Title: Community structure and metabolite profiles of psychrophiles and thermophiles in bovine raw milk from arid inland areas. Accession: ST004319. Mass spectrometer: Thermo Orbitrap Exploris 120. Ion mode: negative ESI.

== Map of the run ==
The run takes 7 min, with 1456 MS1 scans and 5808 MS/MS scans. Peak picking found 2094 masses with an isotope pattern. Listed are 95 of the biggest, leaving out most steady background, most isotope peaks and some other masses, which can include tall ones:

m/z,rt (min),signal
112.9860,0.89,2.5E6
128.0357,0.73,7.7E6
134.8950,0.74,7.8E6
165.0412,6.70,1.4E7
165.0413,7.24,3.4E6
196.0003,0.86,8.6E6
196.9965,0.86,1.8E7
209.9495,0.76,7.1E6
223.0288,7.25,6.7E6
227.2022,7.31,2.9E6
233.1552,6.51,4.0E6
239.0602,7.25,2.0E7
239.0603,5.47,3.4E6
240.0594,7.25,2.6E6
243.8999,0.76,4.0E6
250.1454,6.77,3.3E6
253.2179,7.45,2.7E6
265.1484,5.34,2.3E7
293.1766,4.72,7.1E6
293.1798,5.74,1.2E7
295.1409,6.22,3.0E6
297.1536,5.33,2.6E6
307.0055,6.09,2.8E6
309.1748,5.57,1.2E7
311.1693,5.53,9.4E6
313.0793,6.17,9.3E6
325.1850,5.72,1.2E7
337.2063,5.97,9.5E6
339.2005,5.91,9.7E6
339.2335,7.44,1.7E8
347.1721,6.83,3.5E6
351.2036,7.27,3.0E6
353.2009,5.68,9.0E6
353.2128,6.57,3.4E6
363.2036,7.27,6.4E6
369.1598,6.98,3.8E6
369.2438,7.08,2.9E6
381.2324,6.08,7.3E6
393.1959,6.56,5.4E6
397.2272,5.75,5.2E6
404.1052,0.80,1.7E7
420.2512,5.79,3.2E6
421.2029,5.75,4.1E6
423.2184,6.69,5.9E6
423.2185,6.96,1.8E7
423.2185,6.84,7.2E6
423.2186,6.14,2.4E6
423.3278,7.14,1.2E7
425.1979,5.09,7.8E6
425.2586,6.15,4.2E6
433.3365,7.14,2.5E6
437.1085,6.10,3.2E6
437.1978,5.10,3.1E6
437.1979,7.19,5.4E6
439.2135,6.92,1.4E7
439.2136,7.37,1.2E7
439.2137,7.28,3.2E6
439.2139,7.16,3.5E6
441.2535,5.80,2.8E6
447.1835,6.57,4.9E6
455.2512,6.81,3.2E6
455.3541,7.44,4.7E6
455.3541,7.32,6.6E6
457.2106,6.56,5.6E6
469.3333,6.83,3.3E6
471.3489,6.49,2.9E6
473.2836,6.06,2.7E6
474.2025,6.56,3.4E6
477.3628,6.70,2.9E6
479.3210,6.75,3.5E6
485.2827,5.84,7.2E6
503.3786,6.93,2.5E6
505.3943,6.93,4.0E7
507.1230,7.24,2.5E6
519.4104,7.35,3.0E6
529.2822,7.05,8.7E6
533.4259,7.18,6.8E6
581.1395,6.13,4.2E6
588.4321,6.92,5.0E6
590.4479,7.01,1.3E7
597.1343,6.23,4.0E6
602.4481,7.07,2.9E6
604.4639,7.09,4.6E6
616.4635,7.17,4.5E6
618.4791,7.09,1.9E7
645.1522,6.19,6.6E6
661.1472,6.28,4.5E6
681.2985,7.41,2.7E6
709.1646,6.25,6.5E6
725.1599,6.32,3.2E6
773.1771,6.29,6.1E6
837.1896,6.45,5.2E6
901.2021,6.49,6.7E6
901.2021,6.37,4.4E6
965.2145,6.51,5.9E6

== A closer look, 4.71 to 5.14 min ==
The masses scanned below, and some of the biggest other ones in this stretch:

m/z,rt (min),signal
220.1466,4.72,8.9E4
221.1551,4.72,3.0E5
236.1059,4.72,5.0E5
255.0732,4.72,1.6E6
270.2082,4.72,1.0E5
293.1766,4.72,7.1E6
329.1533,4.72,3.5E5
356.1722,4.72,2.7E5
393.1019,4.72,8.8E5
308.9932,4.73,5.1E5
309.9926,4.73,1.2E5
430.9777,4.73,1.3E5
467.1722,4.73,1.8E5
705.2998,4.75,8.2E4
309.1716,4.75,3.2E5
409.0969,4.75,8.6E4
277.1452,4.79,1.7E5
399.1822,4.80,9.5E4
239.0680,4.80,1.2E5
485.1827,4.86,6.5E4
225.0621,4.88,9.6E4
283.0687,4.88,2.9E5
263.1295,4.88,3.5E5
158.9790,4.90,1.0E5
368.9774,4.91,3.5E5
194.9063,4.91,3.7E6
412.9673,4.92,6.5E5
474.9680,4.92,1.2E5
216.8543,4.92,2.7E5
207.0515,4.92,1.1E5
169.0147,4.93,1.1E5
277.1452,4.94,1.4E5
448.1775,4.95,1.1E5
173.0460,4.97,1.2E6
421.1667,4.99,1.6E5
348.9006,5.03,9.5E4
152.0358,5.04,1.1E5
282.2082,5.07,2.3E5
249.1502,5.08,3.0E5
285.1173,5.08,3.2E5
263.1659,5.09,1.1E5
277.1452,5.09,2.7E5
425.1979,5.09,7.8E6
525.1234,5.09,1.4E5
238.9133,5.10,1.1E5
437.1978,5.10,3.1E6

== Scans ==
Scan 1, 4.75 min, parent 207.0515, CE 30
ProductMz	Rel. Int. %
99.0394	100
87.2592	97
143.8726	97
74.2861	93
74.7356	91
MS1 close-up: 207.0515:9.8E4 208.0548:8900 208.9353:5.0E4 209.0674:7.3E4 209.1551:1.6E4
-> The ion is C7H11O7-. A better scan would help confirm this. Much of the strong signal is not assigned to this ion.

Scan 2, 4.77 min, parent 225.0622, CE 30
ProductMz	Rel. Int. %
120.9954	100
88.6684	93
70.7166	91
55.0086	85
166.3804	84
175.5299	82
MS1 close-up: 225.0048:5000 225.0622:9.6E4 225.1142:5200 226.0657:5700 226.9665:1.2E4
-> The ion is C7H13O8-. A better scan would help confirm this. Much of the strong signal is not assigned to this ion.

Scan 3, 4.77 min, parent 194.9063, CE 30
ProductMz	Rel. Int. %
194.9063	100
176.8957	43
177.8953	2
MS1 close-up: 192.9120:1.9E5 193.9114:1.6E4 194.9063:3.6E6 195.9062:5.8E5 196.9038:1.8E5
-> Likely inorganic or metal-containing ion. (p = 0.80)

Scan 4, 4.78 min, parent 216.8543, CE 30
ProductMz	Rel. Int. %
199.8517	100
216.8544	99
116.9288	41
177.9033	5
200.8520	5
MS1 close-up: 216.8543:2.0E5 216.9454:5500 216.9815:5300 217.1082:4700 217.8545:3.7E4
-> Likely inorganic or metal-containing ion. (p = 0.80)

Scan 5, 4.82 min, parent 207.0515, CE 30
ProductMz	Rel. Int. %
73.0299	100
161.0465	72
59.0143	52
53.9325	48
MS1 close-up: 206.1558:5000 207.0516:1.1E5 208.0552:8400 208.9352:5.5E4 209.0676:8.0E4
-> The ion is C7H11O7-. (p = 1.00).
Fragment ions: 59.0143 C2H3O2-; 73.0299 C3H5O2-; 161.0465 C6H9O5- loss of CH2O2

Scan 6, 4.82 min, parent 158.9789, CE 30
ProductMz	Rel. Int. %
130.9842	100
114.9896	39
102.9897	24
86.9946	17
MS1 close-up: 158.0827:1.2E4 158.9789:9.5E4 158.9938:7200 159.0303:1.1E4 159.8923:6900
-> Likely magnesium adduct ion: MgC3H3O6-. (p = 0.86)

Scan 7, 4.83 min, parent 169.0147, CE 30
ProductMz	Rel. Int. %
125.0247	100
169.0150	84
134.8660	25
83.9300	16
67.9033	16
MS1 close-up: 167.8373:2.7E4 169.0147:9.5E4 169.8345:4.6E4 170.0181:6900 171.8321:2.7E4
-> Ion C7H5O5-, likely [M-H]- of C7H6O5; structure open. (p = 0.99).
Fragment ions: 125.0247 C6H5O3- loss of CO2; 169.0150 precursor
Structure candidates for C7H6O5 [M-H]-, most likely first: 18% 3,4-dihydroxy-5-oxocyclohexa-1,3-diene-1-carboxylic acid, O=C(O)C1=CC(O)=C(O)C(=O)C1; 5% Phloroglucinol carboxylic acid, O=C(O)c1c(O)cc(O)cc1O; 77% something else

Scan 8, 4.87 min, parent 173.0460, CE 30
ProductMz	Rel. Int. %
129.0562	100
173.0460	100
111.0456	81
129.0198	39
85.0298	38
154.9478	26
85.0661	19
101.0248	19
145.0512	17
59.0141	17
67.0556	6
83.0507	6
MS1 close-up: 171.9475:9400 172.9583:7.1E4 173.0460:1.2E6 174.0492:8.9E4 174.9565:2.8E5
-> Ion C7H9O5-, likely [M-H]- of C7H10O5; structure open. (p = 0.99).
Fragment ions: 59.0141 C2H3O2-; 67.0556 C5H7-; 83.0507 C5H7O- loss of C2H2O4; 85.0298 C4H5O2- loss of C3H4O3; 85.0661 C5H9O- loss of C2O4; 101.0248 C4H5O3- loss of C3H4O2; 111.0456 C6H7O2- loss of CH2O3; 129.0198 C5H5O4- loss of C2H4O; 129.0562 C6H9O3- loss of CO2; 145.0512 C6H9O4- loss of CO; 173.0460 precursor
Structure candidates for C7H10O5 [M-H]-, most likely first: 30% 2-Oxoheptanedioic acid, O=C(O)CCCCC(=O)C(=O)O; 5% C=C(C(=O)O)C(O)CCC(=O)O (in silico); 4% 2-(2-oxoethyl)pentanedioic acid, O=CCC(CCC(=O)O)C(=O)O; 3% O=C(O)CCC1OC(=O)CC1O (in silico); 58% something else

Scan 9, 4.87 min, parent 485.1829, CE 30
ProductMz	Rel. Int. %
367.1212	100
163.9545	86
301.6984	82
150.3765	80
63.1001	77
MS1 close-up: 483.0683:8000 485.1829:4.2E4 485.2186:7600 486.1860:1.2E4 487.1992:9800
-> Best ion formula, uncertain: C26H29O9-. Much of the strong signal is not assigned to this ion.

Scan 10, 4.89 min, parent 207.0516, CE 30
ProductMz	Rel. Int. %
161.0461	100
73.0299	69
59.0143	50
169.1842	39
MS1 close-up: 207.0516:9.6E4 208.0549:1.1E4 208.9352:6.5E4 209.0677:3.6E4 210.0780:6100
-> The ion is C7H11O7-. (p = 1.00).
Fragment ions: 59.0143 C2H3O2-; 73.0299 C3H5O2-; 161.0461 C6H9O5- loss of CH2O2

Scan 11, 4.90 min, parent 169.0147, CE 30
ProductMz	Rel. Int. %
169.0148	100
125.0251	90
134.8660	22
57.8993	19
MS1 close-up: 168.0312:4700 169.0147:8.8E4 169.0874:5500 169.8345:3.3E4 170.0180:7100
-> Ion C7H5O5-, likely [M-H]- of C7H6O5; structure open. (p = 0.96).
Fragment ions: 125.0251 C6H5O3- loss of CO2; 169.0148 precursor

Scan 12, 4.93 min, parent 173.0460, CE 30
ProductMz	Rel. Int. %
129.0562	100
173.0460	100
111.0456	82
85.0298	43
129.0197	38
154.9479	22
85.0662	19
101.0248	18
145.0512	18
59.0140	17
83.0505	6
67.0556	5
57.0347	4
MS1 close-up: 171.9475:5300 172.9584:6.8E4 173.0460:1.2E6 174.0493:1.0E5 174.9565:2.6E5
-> Ion C7H9O5-, likely [M-H]- of C7H10O5; structure open. (p = 0.99).
Fragment ions: 57.0347 C3H5O-; 59.0140 C2H3O2-; 67.0556 C5H7-; 83.0505 C5H7O- loss of C2H2O4; 85.0298 C4H5O2- loss of C3H4O3; 85.0662 C5H9O- loss of C2O4; 101.0248 C4H5O3- loss of C3H4O2; 111.0456 C6H7O2- loss of CH2O3; 129.0197 C5H5O4- loss of C2H4O; 129.0562 C6H9O3- loss of CO2; 145.0512 C6H9O4- loss of CO; 173.0460 precursor
Structure candidates for C7H10O5 [M-H]-, most likely first: 30% 2-Oxoheptanedioic acid, O=C(O)CCCCC(=O)C(=O)O; 5% C=C(C(=O)O)C(O)CCC(=O)O (in silico); 4% 2-(2-oxoethyl)pentanedioic acid, O=CCC(CCC(=O)O)C(=O)O; 3% O=C(O)CCC1OC(=O)CC1O (in silico); 58% something else

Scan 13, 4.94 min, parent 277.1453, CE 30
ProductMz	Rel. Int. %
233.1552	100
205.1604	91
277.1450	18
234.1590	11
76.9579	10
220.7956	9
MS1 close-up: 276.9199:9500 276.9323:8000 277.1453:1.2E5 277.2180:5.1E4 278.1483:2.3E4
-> Ion C16H21O4-, likely [M-H]- of C16H22O4; structure open. (p = 0.90).
Fragment ions: 205.1604 C14H21O- loss of C2O3; 233.1552 C15H21O2- loss of CO2; 277.1450 precursor
Structure candidates for C16H22O4 [M-H]-, most likely first: 15% (2,4-ditert-butyl-6-formylphenyl) hydrogen carbonate, CC(C)(C)c1cc(C=O)c(OC(=O)O)c(C(C)(C)C)c1; 6% alpha-Cehc, Cc1c(C)c2c(c(C)c1O)CCC(C)(CCC(=O)O)O2; 4% 2-(3,5-dibutyl-4-hydroxyphenyl)-2-oxoacetic acid, CCCCc1cc(C(=O)C(=O)O)cc(CCCC)c1O; 75% something else

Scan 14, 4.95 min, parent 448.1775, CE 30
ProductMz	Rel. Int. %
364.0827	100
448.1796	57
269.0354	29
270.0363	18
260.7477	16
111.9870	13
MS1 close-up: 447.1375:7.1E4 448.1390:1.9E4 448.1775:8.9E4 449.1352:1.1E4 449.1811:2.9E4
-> Best ion formula, uncertain: C26H26NO6-. (p = 0.88).
Fragment ions: 364.0827 C20H14NO6- loss of C6H12; 448.1796 precursor
Structure candidates for C26H27NO6 [M-H]-, most likely first: 9% COc1cc(-c2ccc(O)cc2)c(OC)c(O)c1-c1ccc(OCC=C(C)C)c(C(N)=O)c1; 5% COc1cc(-c2ccc(O)cc2)c(OC)c(C(N)=O)c1-c1ccc(OCC=C(C)C)c(O)c1; 86% something else

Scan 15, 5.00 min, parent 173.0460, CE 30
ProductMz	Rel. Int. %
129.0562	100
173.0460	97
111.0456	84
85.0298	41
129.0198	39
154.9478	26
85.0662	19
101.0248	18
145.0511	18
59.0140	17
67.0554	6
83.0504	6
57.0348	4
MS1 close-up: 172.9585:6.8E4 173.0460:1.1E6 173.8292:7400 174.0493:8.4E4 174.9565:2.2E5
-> Ion C7H9O5-, likely [M-H]- of C7H10O5; structure open. (p = 0.99).
Fragment ions: 57.0348 C3H5O-; 59.0140 C2H3O2-; 67.0554 C5H7-; 83.0504 C5H7O- loss of C2H2O4; 85.0298 C4H5O2- loss of C3H4O3; 85.0662 C5H9O- loss of C2O4; 101.0248 C4H5O3- loss of C3H4O2; 111.0456 C6H7O2- loss of CH2O3; 129.0198 C5H5O4- loss of C2H4O; 129.0562 C6H9O3- loss of CO2; 145.0511 C6H9O4- loss of CO; 173.0460 precursor
Structure candidates for C7H10O5 [M-H]-, most likely first: 30% 2-Oxoheptanedioic acid, O=C(O)CCCCC(=O)C(=O)O; 5% C=C(C(=O)O)C(O)CCC(=O)O (in silico); 4% 2-(2-oxoethyl)pentanedioic acid, O=CCC(CCC(=O)O)C(=O)O; 3% O=C(O)CCC1OC(=O)CC1O (in silico); 58% something else

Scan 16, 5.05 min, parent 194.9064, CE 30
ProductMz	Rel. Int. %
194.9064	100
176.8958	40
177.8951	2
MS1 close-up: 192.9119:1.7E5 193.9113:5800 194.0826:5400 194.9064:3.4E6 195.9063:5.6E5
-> Likely inorganic or metal-containing ion. (p = 0.80)

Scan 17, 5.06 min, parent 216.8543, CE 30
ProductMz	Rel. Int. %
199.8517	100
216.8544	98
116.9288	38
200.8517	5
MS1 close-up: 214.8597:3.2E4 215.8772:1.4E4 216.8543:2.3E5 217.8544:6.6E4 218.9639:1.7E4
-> Likely inorganic or metal-containing ion. (p = 0.80)

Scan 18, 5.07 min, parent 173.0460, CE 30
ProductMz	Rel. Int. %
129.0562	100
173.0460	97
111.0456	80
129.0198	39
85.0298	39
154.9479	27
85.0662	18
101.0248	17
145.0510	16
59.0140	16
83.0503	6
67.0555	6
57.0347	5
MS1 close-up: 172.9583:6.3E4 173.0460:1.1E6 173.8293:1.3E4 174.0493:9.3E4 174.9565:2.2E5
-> Ion C7H9O5-, likely [M-H]- of C7H10O5; structure open. (p = 0.99).
Fragment ions: 57.0347 C3H5O-; 59.0140 C2H3O2-; 67.0555 C5H7-; 83.0503 C5H7O- loss of C2H2O4; 85.0298 C4H5O2- loss of C3H4O3; 85.0662 C5H9O- loss of C2O4; 101.0248 C4H5O3- loss of C3H4O2; 111.0456 C6H7O2- loss of CH2O3; 129.0198 C5H5O4- loss of C2H4O; 129.0562 C6H9O3- loss of CO2; 145.0510 C6H9O4- loss of CO; 173.0460 precursor
Structure candidates for C7H10O5 [M-H]-, most likely first: 30% 2-Oxoheptanedioic acid, O=C(O)CCCCC(=O)C(=O)O; 5% C=C(C(=O)O)C(O)CCC(=O)O (in silico); 4% 2-(2-oxoethyl)pentanedioic acid, O=CCC(CCC(=O)O)C(=O)O; 3% O=C(O)CCC1OC(=O)CC1O (in silico); 58% something else

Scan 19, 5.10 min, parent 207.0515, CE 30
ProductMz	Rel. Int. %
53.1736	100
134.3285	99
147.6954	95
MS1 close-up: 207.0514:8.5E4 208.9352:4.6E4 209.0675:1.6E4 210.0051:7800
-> The ion is C7H11O7-. A better scan would help confirm this. Much of the strong signal is not assigned to this ion.

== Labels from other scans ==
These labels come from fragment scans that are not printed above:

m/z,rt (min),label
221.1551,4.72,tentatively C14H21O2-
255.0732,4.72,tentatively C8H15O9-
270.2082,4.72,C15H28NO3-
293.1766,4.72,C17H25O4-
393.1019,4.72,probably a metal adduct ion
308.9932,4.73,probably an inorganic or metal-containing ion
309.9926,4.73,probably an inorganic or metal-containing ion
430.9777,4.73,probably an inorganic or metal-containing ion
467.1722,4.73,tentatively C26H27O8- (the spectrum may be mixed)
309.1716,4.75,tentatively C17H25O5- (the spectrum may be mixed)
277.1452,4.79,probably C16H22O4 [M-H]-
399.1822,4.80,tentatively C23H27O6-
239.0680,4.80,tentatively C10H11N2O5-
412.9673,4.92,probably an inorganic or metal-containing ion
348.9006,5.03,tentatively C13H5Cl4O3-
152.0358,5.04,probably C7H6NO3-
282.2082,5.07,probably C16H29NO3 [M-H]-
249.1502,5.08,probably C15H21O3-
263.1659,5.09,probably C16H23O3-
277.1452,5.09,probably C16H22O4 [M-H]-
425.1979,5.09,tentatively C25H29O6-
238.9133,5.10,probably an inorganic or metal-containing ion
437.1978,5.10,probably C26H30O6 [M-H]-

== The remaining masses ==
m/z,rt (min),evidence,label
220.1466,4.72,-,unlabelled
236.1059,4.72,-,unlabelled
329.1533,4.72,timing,probably [M+Cl]- of the molecule that gives 293.1766 (C17H26O4)
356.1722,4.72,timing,probably [M+NO3]- of the molecule that gives 293.1766 (C17H26O4)
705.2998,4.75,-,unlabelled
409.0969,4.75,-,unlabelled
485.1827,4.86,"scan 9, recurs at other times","tentatively C26H29O9- (the spectrum may be mixed) (perhaps background, or a peak's tail)"
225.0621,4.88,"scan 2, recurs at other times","probably C7H13O8- (the spectrum may be mixed) (perhaps background, or a peak's tail)"
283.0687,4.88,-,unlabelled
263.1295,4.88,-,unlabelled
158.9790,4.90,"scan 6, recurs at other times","probably a magnesium adduct ion (perhaps background, or a peak's tail)"
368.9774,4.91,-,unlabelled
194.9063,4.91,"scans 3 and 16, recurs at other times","probably an inorganic or metal-containing ion (perhaps background, or a peak's tail)"
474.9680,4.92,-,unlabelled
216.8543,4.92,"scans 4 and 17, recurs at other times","probably an inorganic or metal-containing ion (perhaps background, or a peak's tail)"
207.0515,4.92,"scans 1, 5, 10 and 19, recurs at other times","probably C7H11O7- (the spectrum may be mixed) (perhaps background, or a peak's tail)"
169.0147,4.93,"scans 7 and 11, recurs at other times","probably C7H6O5 [M-H]- (perhaps background, or a peak's tail)"
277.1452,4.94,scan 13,probably C16H22O4 [M-H]-
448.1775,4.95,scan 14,tentatively C26H26NO6-
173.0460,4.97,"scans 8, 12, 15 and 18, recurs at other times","probably C7H10O5 [M-H]- (perhaps background, or a peak's tail)"
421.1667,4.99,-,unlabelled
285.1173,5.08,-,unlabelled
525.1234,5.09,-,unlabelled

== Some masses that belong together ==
- At 4.72 min, 3 masses probably come from one molecule, C17H26O4: 293.1766 [M-H]-, 329.1533 [M+Cl]- and 356.1722 [M+NO3]-.